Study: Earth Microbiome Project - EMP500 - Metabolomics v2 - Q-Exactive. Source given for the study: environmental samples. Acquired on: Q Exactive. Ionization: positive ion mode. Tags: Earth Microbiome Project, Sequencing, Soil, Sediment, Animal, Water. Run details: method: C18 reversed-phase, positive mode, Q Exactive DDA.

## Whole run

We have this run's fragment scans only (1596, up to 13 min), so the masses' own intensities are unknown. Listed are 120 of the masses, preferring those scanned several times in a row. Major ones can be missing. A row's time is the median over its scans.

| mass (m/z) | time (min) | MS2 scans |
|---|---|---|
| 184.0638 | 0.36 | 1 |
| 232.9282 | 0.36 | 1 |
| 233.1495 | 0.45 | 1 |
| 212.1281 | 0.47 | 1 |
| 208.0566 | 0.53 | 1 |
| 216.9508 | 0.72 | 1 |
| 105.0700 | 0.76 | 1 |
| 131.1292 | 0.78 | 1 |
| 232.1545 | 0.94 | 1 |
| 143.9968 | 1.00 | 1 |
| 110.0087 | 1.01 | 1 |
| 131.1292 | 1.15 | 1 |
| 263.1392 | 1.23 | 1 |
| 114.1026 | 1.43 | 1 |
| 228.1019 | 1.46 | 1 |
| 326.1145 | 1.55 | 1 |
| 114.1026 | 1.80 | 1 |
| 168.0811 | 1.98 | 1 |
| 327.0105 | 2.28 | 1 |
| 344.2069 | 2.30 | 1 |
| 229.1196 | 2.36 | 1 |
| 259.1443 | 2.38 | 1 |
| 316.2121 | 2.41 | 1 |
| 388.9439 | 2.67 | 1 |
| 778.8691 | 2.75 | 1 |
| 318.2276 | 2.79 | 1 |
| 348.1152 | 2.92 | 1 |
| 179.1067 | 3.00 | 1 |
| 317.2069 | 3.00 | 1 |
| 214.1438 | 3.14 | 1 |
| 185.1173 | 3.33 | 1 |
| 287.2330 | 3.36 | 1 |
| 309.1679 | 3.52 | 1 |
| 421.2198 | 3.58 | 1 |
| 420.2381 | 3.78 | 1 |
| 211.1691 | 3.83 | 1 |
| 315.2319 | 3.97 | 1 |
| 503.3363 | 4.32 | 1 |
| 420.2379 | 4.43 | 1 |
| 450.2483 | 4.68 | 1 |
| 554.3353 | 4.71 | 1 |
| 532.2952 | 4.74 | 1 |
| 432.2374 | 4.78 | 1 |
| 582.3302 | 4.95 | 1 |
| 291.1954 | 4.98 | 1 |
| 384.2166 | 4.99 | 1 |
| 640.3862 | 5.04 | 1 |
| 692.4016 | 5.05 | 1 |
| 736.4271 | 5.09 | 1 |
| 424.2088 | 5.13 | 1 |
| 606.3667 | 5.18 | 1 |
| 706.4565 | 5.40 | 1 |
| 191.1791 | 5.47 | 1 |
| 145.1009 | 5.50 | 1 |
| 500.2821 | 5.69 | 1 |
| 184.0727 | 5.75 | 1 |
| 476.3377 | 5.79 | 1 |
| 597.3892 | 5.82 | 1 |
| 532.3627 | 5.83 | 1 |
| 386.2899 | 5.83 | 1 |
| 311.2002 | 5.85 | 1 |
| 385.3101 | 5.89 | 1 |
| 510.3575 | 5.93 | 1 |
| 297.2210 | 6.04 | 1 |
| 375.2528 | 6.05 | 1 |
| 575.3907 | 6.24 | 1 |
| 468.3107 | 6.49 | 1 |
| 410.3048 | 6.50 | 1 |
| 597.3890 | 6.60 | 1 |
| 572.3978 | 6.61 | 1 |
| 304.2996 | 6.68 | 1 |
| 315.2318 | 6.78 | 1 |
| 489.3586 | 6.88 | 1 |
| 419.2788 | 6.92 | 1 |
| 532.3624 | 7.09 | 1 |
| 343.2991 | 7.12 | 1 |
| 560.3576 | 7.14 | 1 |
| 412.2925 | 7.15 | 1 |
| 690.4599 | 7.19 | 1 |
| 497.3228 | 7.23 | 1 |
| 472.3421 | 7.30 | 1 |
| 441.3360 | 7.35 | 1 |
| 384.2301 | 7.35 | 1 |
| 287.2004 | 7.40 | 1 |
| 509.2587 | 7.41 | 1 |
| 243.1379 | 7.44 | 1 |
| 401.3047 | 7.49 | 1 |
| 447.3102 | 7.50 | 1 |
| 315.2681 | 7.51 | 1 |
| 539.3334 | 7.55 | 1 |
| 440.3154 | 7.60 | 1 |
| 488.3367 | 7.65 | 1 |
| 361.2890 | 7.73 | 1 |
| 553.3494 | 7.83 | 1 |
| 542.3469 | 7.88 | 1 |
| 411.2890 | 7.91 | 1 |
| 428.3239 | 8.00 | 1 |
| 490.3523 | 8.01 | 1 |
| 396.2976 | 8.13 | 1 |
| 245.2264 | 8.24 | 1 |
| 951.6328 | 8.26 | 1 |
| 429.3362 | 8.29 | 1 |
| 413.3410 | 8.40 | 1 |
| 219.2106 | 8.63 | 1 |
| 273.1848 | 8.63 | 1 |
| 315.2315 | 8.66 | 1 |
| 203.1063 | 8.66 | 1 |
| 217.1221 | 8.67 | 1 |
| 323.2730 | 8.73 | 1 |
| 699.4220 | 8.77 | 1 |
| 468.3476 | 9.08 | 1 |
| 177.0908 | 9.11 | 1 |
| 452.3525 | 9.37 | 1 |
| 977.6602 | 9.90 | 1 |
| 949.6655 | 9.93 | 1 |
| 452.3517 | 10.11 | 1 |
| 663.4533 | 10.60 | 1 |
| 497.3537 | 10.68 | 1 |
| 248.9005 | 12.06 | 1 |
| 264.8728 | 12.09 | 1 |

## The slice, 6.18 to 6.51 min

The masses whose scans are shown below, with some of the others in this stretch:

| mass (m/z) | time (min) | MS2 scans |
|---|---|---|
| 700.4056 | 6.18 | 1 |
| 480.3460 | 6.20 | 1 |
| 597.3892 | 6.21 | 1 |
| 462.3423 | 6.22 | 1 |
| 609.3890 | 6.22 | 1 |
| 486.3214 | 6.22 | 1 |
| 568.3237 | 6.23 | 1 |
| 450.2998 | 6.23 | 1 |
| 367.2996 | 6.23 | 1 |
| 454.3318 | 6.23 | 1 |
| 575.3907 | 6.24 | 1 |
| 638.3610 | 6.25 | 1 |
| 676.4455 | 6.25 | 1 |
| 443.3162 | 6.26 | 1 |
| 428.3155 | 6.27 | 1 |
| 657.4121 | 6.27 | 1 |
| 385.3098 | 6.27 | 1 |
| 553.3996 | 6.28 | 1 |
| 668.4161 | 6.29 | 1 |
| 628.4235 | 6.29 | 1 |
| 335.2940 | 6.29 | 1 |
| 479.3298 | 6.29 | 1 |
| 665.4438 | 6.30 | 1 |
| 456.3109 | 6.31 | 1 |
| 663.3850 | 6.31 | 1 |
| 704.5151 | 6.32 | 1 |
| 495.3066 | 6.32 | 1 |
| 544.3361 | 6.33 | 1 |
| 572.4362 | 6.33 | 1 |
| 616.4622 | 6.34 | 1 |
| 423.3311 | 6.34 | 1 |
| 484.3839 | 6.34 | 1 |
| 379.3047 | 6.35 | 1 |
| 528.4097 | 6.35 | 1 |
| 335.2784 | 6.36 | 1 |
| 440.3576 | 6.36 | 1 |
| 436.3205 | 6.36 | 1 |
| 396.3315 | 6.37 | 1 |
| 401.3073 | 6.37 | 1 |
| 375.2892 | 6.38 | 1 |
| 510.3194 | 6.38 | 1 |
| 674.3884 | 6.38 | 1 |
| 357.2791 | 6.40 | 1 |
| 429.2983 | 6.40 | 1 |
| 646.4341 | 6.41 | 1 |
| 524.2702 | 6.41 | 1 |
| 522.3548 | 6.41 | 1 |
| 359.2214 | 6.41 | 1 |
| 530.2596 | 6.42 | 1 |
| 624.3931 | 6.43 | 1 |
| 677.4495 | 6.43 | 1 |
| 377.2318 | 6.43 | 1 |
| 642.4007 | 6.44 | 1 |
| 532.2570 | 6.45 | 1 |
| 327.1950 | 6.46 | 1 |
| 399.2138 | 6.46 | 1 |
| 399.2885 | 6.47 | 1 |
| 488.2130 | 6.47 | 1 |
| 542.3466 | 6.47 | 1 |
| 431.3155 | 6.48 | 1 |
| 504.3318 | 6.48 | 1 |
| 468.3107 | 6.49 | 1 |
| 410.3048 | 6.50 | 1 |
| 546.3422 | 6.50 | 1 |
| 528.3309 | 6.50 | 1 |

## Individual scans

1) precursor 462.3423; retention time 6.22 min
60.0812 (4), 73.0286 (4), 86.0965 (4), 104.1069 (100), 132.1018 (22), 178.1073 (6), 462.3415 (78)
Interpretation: Composition C24H48NO7+; not identified further. Confidence 0.90.
Peak assignments: 60.0812 C3H10N+; 104.1069 C5H14NO+; 132.1018 C6H14NO2+; 178.1073 C7H16NO4+; 462.3415 precursor

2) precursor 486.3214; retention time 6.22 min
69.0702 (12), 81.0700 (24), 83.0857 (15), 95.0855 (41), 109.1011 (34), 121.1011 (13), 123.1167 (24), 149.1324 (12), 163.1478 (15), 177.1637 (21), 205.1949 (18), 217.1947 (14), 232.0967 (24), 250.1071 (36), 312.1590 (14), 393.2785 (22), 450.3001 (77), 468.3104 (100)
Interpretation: Composition C29H44NO5+; not identified further. Confidence 0.99.
Peak assignments: 69.0702 C5H9+; 81.0700 C6H9+; 83.0857 C6H11+; 95.0855 C7H11+; 109.1011 C8H13+; 149.1324 C11H17+; 163.1478 C12H19+; 177.1637 C13H21+; 205.1949 C15H25+; 217.1947 C16H25+; 232.0967 C13H14NO3+; 250.1071 C13H16NO4+; 312.1590 C19H22NO3+; 393.2785 C27H37O2+; 450.3001 C29H40NO3+; 468.3104 C29H42NO4+

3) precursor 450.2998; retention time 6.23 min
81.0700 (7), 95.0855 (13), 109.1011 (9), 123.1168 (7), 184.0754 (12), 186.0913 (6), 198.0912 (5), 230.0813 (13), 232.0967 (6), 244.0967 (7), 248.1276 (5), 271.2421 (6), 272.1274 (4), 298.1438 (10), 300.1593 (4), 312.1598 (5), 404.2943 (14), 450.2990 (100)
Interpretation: The ion is best explained as C29H40NO3+.
Peak assignments: 81.0700 C6H9+; 95.0855 C7H11+; 109.1011 C8H13+; 184.0754 C12H10NO+; 186.0913 C12H12NO+; 198.0912 C13H12NO+; 230.0813 C13H12NO3+; 232.0967 C13H14NO3+; 244.0967 C14H14NO3+; 248.1276 C14H18NO3+; 271.2421 C20H31+; 272.1274 C16H18NO3+; 298.1438 C18H20NO3+; 300.1593 C18H22NO3+; 312.1598 C19H22NO3+; 404.2943 C28H38NO+; 450.2990 precursor

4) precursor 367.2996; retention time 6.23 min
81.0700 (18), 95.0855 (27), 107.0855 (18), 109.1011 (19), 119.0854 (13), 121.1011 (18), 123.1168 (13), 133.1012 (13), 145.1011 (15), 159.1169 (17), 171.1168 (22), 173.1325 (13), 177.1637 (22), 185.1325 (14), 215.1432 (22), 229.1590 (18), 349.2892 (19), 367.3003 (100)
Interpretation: Composition C26H39O+; not identified further. Confidence 0.92.
Peak assignments: 81.0700 C6H9+; 95.0855 C7H11+; 107.0855 C8H11+; 109.1011 C8H13+; 119.0854 C9H11+; 145.1011 C11H13+; 159.1169 C12H15+; 171.1168 C13H15+; 173.1325 C13H17+; 177.1637 C13H21+; 185.1325 C14H17+; 215.1432 C15H19O+; 229.1590 C16H21O+; 349.2892 C26H37+; 367.3003 precursor

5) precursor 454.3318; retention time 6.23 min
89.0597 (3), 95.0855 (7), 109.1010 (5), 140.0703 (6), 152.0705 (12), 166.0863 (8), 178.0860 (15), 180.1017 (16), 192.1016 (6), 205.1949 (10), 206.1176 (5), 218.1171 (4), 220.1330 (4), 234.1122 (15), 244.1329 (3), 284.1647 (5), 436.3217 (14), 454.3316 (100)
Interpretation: Composition C29H44NO3+; not identified further. Confidence 0.99.
Peak assignments: 95.0855 C7H11+; 109.1010 C8H13+; 140.0703 C7H10NO2+; 152.0705 C8H10NO2+; 166.0863 C9H12NO2+; 178.0860 C10H12NO2+; 180.1017 C10H14NO2+; 192.1016 C11H14NO2+; 205.1949 C15H25+; 206.1176 C12H16NO2+; 218.1171 C13H16NO2+; 220.1330 C13H18NO2+; 234.1122 C13H16NO3+; 244.1329 C15H18NO2+; 284.1647 C18H22NO2+; 436.3217 C29H42NO2+; 454.3316 precursor

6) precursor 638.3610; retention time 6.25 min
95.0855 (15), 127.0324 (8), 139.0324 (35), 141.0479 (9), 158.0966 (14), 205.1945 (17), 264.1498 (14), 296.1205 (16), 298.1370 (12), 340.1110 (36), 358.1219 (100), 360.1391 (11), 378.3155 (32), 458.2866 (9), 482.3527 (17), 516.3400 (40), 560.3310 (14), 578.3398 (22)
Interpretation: Neutral losses: C2H4O2 to 578.3398. By mass alone: 158.0966 C11H12N+, 95.0855 C7H11+.

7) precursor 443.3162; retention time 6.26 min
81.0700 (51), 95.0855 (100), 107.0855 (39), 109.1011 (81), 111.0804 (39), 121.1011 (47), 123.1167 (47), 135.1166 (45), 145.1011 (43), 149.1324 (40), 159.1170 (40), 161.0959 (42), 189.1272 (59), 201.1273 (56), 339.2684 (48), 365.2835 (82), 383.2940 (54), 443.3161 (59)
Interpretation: Composition C28H43O4+; not identified further. Confidence 1.00.
Peak assignments: 81.0700 C6H9+; 95.0855 C7H11+; 107.0855 C8H11+; 109.1011 C8H13+; 111.0804 C7H11O+; 145.1011 C11H13+; 149.1324 C11H17+; 159.1170 C12H15+; 161.0959 C11H13O+; 189.1272 C13H17O+; 201.1273 C14H17O+; 339.2684 C24H35O+; 365.2835 C26H37O+; 383.2940 C26H39O2+; 443.3161 precursor

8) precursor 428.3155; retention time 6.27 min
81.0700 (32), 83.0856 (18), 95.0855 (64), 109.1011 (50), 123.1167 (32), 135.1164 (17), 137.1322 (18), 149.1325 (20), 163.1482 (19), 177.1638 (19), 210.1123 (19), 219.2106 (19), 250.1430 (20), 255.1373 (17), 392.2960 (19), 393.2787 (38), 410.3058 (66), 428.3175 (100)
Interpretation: Composition C27H42NO3+; not identified further. Confidence 0.99.
Peak assignments: 81.0700 C6H9+; 83.0856 C6H11+; 95.0855 C7H11+; 109.1011 C8H13+; 137.1322 C10H17+; 149.1325 C11H17+; 163.1482 C12H19+; 177.1638 C13H21+; 210.1123 C11H16NO3+; 219.2106 C16H27+; 250.1430 C14H20NO3+; 255.1373 C17H19O2+; 392.2960 C27H38NO+; 393.2787 C27H37O2+; 410.3058 C27H40NO2+; 428.3175 precursor

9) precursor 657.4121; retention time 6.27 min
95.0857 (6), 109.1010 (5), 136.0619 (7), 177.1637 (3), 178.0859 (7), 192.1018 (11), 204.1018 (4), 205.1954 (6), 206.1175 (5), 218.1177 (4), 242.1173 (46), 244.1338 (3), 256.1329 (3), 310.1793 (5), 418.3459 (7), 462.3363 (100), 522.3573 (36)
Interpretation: By mass alone: 136.0619 C5H6N5+, 95.0857 C7H11+. Candidate ion formulas, none certain: C38H53N6O4+, score 0.09.

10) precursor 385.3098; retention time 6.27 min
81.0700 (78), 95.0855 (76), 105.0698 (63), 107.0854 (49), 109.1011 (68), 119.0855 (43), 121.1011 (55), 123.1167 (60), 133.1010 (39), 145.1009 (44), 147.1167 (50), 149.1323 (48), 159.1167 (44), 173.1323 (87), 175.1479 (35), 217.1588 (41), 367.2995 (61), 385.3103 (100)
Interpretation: Composition C26H41O2+; not identified further. Possibly formed in the source. Confidence 1.00.
Peak assignments: 81.0700 C6H9+; 95.0855 C7H11+; 105.0698 C8H9+; 107.0854 C8H11+; 109.1011 C8H13+; 119.0855 C9H11+; 145.1009 C11H13+; 147.1167 C11H15+; 149.1323 C11H17+; 159.1167 C12H15+; 173.1323 C13H17+; 175.1479 C13H19+; 217.1588 C15H21O+; 367.2995 C26H39O+; 385.3103 precursor

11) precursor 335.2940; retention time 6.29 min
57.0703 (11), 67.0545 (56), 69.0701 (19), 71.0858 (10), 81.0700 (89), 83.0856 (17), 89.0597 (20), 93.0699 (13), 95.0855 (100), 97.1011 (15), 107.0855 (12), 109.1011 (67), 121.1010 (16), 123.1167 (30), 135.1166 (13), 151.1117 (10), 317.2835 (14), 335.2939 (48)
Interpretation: Composition C22H39O2+; not identified further. Confidence 1.00. Class: Fatty Acyls.
Peak assignments: 57.0703 C4H9+; 67.0545 C5H7+; 69.0701 C5H9+; 71.0858 C5H11+; 81.0700 C6H9+; 83.0856 C6H11+; 93.0699 C7H9+; 95.0855 C7H11+; 97.1011 C7H13+; 107.0855 C8H11+; 109.1011 C8H13+; 151.1117 C10H15O+; 317.2835 C22H37O+; 335.2939 precursor

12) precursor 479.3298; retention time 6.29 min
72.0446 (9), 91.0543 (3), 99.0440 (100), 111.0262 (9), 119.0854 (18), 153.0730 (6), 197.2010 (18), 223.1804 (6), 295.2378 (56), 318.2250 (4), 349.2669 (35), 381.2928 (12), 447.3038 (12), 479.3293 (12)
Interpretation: Neutral losses: CH4O to 447.3038. Candidate ion formulas, none certain: C27H47N2O3S+, score 0.89. If right, neutral C27H46N2O3S, [M+H]+. Assuming C27H47N2O3S+: fragments: 447.3038 C26H43N2O2S+, 381.2928 C22H41N2OS+, 349.2669 C21H37N2S+, 318.2250 C20H32NS+, 295.2378 C17H31N2O2+, 223.1804 C13H23N2O+, 197.2010 C12H25N2+, 153.0730 C9H13S+, 119.0854 C9H11+, 111.0262 C6H7S+, 99.0440 C5H7O2+, 72.0446 C3H6NO+.

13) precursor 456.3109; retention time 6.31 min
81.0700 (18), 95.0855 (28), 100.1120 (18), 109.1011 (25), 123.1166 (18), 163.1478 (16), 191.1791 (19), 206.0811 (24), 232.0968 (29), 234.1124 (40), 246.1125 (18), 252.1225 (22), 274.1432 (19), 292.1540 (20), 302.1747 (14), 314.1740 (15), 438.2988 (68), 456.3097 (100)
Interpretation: Composition C28H42NO4+; not identified further. Confidence 0.99.
Peak assignments: 81.0700 C6H9+; 95.0855 C7H11+; 100.1120 C6H14N+; 109.1011 C8H13+; 163.1478 C12H19+; 191.1791 C14H23+; 206.0811 C11H12NO3+; 232.0968 C13H14NO3+; 234.1124 C13H16NO3+; 246.1125 C14H16NO3+; 252.1225 C13H18NO4+; 274.1432 C16H20NO3+; 292.1540 C16H22NO4+; 302.1747 C18H24NO3+; 314.1740 C19H24NO3+; 438.2988 C28H40NO3+; 456.3097 precursor

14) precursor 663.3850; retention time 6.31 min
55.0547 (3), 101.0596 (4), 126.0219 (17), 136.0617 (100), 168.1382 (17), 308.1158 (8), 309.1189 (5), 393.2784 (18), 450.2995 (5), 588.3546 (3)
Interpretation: By mass alone: 168.1382 C10H18NO+, 136.0617 C5H6N5+. Often a marker: 136.0617 (protonated adenine); isomers are possible.

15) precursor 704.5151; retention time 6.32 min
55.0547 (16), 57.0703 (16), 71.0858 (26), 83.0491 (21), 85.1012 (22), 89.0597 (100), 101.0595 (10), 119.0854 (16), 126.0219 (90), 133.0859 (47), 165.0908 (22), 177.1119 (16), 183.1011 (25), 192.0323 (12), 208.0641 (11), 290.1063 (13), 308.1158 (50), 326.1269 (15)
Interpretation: Likely formula C34H70O13 ([M+NH4]+, ion C34H74NO13+). Confidence 0.85.
Chance of each structure for C34H70O13 [M+NH4]+: CCCCCCCCCCOCCOCCOCCOCCOCCOCCOCCOCCOCCOCCOCCOCCO: 0.49; not listed: 0.51
Peak assignments: 55.0547 C4H7+; 57.0703 C4H9+; 71.0858 C5H11+; 83.0491 C5H7O+; 85.1012 C6H13+; 89.0597 C4H9O2+; 101.0595 C5H9O2+; 119.0854 C9H11+; 165.0908 C10H13O2+; 177.1119 C8H17O4+; 183.1011 C10H15O3+

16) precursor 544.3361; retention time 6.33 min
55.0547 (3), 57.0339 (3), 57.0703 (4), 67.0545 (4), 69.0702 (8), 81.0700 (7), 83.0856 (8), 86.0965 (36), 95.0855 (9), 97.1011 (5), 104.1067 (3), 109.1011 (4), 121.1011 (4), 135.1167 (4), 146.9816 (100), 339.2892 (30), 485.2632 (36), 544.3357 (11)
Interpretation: [M+Na]+ of LPC 18:1, C26H52NO7P. Confidence 0.90.
Peak assignments: 69.0702 C5H9+; 81.0700 C6H9+; 83.0856 C6H11+; 86.0965 C5H12N+; 95.0855 C7H11+; 97.1011 C7H13+; 109.1011 C8H13+; 146.9816 C2H5NaO4P+; 339.2892 C21H39O3+; 485.2632 C23H43NaO7P+; 544.3357 precursor

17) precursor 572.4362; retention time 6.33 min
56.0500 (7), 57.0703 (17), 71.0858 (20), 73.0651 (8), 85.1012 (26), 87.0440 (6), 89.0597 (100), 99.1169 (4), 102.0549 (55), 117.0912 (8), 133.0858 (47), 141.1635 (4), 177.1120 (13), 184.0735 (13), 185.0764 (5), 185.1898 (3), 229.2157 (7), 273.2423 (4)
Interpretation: Composition C28H62NO10+; not identified further. Confidence 1.00.
Peak assignments: 57.0703 C4H9+; 71.0858 C5H11+; 73.0651 C4H9O+; 85.1012 C6H13+; 87.0440 C4H7O2+; 89.0597 C4H9O2+; 117.0912 C6H13O2+; 141.1635 C10H21+; 177.1120 C8H17O4+; 229.2157 C14H29O2+; 273.2423 C16H33O3+

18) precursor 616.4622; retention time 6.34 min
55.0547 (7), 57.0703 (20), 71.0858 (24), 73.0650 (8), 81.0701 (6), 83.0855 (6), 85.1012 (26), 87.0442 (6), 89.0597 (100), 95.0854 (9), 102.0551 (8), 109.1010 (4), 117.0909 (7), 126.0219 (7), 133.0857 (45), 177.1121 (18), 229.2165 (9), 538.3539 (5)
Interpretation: Composition C30H66NO11+; not identified further. Confidence 0.99.
Peak assignments: 55.0547 C4H7+; 57.0703 C4H9+; 71.0858 C5H11+; 73.0650 C4H9O+; 81.0701 C6H9+; 83.0855 C6H11+; 85.1012 C6H13+; 87.0442 C4H7O2+; 89.0597 C4H9O2+; 95.0854 C7H11+; 109.1010 C8H13+; 117.0909 C6H13O2+; 177.1121 C8H17O4+; 229.2165 C14H29O2+

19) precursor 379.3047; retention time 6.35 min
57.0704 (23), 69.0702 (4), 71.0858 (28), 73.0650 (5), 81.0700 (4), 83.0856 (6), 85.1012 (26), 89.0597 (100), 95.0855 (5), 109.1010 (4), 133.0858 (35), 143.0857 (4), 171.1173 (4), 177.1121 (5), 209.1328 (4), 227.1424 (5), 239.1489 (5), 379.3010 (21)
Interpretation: Composition C20H43O6+; not identified further. Confidence 1.00.
Peak assignments: 57.0704 C4H9+; 71.0858 C5H11+; 73.0650 C4H9O+; 83.0856 C6H11+; 85.1012 C6H13+; 89.0597 C4H9O2+; 95.0855 C7H11+; 143.0857 C11H11+; 177.1121 C8H17O4+; 239.1489 C10H23O6+; 379.3010 precursor

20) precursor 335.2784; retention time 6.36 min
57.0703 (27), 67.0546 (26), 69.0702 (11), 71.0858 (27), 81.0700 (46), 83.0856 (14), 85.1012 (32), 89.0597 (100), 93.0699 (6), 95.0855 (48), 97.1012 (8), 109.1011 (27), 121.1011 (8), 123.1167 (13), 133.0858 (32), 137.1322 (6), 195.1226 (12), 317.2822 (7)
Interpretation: Likely formula C18H38O5 ([M+H]+, ion C18H39O5+). Confidence 0.98.
Chance of each structure for C18H38O5 [M+H]+: 2-[2-[2-(2-decoxyethoxy)ethoxy]ethoxy]ethanol, CCCCCCCCCCOCCOCCOCCOCCO: 0.41; not listed: 0.59
Peak assignments: 57.0703 C4H9+; 67.0546 C5H7+; 69.0702 C5H9+; 71.0858 C5H11+; 81.0700 C6H9+; 83.0856 C6H11+; 85.1012 C6H13+; 93.0699 C7H9+; 95.0855 C7H11+; 97.1012 C7H13+; 109.1011 C8H13+; 137.1322 C10H17+; 195.1226 C8H19O5+

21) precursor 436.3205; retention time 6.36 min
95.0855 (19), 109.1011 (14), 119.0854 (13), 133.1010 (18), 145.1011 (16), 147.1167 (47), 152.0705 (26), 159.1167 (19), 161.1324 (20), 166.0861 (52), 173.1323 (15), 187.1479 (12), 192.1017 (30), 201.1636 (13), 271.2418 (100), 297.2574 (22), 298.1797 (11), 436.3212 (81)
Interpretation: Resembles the [M+H]+ spectrum of a known compound (CC(C=CC1=C(C)CCCC1(C)C)=CC=CC(C)=CCNC(Cc1ccccc1)C(=O)O, m/z 434.3054); the precursor differs by +H2. That gives C29H41NO2 ([M+H]+). The link is tentative.
Peak assignments: 95.0855 C7H11+; 109.1011 C8H13+; 119.0854 C9H11+; 145.1011 C11H13+; 147.1167 C11H15+; 159.1167 C12H15+; 161.1324 C12H17+; 166.0861 C9H12NO2+; 173.1323 C13H17+; 187.1479 C14H19+; 201.1636 C15H21+; 271.2418 C20H31+; 436.3212 precursor

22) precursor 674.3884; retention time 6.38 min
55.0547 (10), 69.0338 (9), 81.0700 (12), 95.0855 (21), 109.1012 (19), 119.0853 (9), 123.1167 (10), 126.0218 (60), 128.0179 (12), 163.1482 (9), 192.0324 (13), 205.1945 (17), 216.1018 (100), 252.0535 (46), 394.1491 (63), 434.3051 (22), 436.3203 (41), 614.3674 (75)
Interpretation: Neutral losses: C2H4O2 to 614.3674. By mass alone: 163.1482 C12H19+, 119.0853 C9H11+, 109.1012 C8H13+, 95.0855 C7H11+, 81.0700 C6H9+, 69.0338 C4H5O+, 55.0547 C4H7+.

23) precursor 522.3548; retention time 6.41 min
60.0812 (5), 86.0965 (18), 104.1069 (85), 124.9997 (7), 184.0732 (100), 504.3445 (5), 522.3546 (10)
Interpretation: Comes out with scan 16, and together they fit one molecule, C26H52NO7P, as [M+Na]+ there and [M+H]+ here. Level 3: LPC 18:1 | C26H52NO7P | [M+H]+.
Peak assignments: 60.0812 C3H10N+; 86.0965 C5H12N+; 104.1069 C5H14NO+; 124.9997 C2H6O4P+; 184.0732 C5H15NO4P+; 504.3445 C26H51NO6P+; 522.3546 precursor

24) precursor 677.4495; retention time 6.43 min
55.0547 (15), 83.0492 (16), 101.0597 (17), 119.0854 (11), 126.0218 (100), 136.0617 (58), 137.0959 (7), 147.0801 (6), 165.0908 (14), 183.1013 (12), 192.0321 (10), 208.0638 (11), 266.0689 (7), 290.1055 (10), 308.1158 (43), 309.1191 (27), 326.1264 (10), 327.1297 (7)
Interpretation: By mass alone: 137.0959 C9H13O+, 136.0617 C5H6N5+, 119.0854 C9H11+, 101.0597 C5H9O2+, 83.0492 C5H7O+, 55.0547 C4H7+. Often a marker: 136.0617 (protonated adenine); isomers are possible.

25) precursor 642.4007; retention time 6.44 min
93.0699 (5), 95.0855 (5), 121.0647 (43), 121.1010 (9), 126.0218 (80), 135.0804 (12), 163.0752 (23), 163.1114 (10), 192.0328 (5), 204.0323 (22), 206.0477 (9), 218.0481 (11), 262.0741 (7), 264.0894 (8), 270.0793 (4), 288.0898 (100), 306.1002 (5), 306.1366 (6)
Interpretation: By mass alone: 163.1114 C11H15O+, 135.0804 C9H11O+, 121.0647 C8H9O+, 93.0699 C7H9+.

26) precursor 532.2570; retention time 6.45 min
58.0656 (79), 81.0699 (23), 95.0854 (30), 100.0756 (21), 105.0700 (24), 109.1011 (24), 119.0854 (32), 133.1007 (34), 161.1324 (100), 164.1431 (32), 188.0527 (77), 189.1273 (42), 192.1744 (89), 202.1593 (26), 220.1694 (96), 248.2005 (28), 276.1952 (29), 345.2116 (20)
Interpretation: Candidate ion formulas, none certain: C25H42NO9S+, score 0.54. Assuming C25H42NO9S+: assigned product ions: 276.1952 C17H26NO2+, 248.2005 C16H26NO+, 220.1694 C14H22NO+, 202.1593 C14H20N+, 192.1744 C13H22N+, 189.1273 C13H17O+, 188.0527 C11H10NS+, 164.1431 C11H18N+, 161.1324 C12H17+, 119.0854 C9H11+, 109.1011 C8H13+, 105.0700 C8H9+, 95.0854 C7H11+, 81.0699 C6H9+.

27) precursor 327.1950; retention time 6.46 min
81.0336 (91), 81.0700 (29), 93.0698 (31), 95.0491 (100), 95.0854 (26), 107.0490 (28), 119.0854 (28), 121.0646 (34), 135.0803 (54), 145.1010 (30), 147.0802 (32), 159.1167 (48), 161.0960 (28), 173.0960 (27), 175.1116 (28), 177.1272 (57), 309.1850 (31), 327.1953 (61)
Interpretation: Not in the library, but it fragments like Gestodene (C#CC1(O)C=CC2C3CCC4=CC(=O)CCC4C3CCC21CC) offset by +15.9949 = +O. So [M+H]+ of C21H26O3. The link is tentative.
Peak assignments: 81.0336 C5H5O+; 81.0700 C6H9+; 93.0698 C7H9+; 95.0491 C6H7O+; 95.0854 C7H11+; 107.0490 C7H7O+; 119.0854 C9H11+; 121.0646 C8H9O+; 135.0803 C9H11O+; 145.1010 C11H13+; 147.0802 C10H11O+; 159.1167 C12H15+; 161.0960 C11H13O+; 173.0960 C12H13O+; 175.1116 C12H15O+; 177.1272 C12H17O+; 309.1850 C21H25O2+; 327.1953 precursor

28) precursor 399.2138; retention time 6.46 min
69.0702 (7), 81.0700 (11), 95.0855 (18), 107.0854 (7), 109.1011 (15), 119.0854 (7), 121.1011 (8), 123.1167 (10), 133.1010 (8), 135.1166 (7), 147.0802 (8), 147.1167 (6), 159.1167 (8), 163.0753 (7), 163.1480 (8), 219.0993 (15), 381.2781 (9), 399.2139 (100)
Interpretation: Likely formula C22H32O5 ([M+Na]+, ion C22H32NaO5+). Confidence 0.97.
Peak assignments: 69.0702 C5H9+; 81.0700 C6H9+; 95.0855 C7H11+; 107.0854 C8H11+; 109.1011 C8H13+; 119.0854 C9H11+; 147.0802 C10H11O+; 147.1167 C11H15+; 159.1167 C12H15+; 163.0753 C10H11O2+; 163.1480 C12H19+; 219.0993 C11H16NaO3+; 399.2139 precursor

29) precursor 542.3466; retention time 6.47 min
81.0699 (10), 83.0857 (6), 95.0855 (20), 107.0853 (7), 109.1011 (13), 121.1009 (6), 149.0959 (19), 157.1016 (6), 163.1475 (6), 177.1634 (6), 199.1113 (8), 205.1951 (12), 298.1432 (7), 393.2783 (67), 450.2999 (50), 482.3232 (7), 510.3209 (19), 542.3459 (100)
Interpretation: Likely formula C32H47NO6 ([M+H]+, ion C32H48NO6+). Confidence 0.78.
Peak assignments: 81.0699 C6H9+; 83.0857 C6H11+; 95.0855 C7H11+; 107.0853 C8H11+; 109.1011 C8H13+; 149.0959 C10H13O+; 157.1016 C12H13+; 163.1475 C12H19+; 177.1634 C13H21+; 199.1113 C14H15O+; 205.1951 C15H25+; 298.1432 C18H20NO3+; 393.2783 C27H37O2+; 450.2999 C29H40NO3+; 510.3209 C31H44NO5+; 542.3459 precursor

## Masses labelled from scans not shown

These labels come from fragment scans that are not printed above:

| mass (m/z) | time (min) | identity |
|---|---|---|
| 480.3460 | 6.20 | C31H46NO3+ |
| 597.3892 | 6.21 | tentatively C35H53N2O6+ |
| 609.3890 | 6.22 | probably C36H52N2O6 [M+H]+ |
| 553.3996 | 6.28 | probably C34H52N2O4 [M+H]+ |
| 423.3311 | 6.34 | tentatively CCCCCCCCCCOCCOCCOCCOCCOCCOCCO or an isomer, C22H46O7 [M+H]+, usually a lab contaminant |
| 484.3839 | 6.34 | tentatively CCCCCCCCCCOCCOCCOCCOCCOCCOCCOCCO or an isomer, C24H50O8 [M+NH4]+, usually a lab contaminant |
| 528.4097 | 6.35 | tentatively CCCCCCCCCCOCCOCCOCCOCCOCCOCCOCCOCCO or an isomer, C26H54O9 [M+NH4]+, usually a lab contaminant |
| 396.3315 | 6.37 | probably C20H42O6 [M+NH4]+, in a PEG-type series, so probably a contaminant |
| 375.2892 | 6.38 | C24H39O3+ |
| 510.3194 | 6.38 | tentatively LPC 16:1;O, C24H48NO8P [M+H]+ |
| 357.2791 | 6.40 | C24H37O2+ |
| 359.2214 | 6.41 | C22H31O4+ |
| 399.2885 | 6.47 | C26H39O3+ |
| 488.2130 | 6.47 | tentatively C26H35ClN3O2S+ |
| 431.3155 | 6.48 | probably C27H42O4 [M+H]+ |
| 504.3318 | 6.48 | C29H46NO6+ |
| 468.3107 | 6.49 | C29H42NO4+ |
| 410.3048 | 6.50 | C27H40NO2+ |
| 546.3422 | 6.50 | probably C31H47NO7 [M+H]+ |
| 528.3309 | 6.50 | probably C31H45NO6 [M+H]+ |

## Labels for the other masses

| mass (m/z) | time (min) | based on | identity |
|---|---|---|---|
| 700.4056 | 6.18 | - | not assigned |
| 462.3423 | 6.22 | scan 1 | C24H48NO7+ |
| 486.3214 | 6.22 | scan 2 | C29H44NO5+ |
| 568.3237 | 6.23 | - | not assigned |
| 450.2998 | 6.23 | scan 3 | C29H40NO3+ |
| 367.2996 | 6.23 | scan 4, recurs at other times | C26H39O+ (perhaps background, or a peak's tail) |
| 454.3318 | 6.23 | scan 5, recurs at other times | C29H44NO3+ (perhaps background, or a peak's tail) |
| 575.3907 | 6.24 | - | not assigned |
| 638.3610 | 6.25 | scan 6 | not assigned |
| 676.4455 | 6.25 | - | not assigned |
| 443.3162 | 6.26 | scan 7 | C28H43O4+ |
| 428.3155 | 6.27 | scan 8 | C27H42NO3+ |
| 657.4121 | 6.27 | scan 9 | not assigned |
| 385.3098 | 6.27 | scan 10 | C26H41O2+ |
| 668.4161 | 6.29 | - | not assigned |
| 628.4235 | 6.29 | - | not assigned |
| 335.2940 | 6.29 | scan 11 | C22H39O2+ |
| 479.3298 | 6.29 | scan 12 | not assigned |
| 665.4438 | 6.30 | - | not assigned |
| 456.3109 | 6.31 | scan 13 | C28H42NO4+ |
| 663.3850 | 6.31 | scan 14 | not assigned |
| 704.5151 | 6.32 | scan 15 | probably C34H70O13 [M+NH4]+ |
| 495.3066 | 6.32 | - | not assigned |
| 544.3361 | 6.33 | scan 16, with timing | probably [M+Na]+ of the molecule that gives 522.3548 (LPC 18:1) |
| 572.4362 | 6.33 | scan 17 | C28H62NO10+, in a PEG-type series, so probably a contaminant |
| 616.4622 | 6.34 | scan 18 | C30H66NO11+, in a PEG-type series, so probably a contaminant |
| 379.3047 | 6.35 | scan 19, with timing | probably [M+H]+ of the molecule that gives 396.3315 (C20H42O6), in a PEG-type series, so probably a contaminant |
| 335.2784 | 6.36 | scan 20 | probably C18H38O5 [M+H]+ |
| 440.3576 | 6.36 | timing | probably [M+NH4]+ of the molecule that gives 423.3311 (tentatively CCCCCCCCCCOCCOCCOCCOCCOCCOCCO or an isomer), usually a lab contaminant |
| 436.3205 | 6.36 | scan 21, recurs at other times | probably C29H41NO2 [M+H]+ (perhaps background, or a peak's tail) |
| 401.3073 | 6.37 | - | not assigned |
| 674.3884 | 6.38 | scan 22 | not assigned |
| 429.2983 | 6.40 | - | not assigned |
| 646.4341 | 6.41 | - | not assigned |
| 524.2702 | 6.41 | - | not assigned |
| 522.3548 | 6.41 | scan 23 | LPC 18:1, C26H52NO7P [M+H]+ |
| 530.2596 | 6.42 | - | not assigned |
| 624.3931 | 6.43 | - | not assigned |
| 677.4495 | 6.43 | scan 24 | not assigned |
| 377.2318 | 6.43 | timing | probably [M+H]+ of the molecule that gives 399.2138 (C22H32O5) |
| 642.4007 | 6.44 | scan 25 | not assigned |
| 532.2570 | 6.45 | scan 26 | not assigned |
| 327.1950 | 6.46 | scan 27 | probably C21H26O3 [M+H]+ |
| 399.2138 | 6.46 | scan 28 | probably C22H32O5 [M+Na]+ |
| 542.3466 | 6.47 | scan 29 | probably C32H47NO6 [M+H]+ |

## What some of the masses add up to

- At 6.34 min, 2 masses probably come from one molecule, tentatively CCCCCCCCCCOCCOCCOCCOCCOCCOCCO or an isomer (C22H46O7), usually a lab contaminant: 423.3311 [M+H]+ and 440.3576 [M+NH4]+.
- At 6.37 min, 2 masses probably come from one molecule, C20H42O6, in a PEG-type series, so probably a contaminant: 396.3315 [M+NH4]+ and 379.3047 [M+H]+.
- At 6.41 min, 2 masses probably come from one molecule, LPC 18:1 (C26H52NO7P): 522.3548 [M+H]+ and 544.3361 [M+Na]+.
- At 6.46 min, 2 masses probably come from one molecule, C22H32O5: 399.2138 [M+Na]+ and 377.2318 [M+H]+.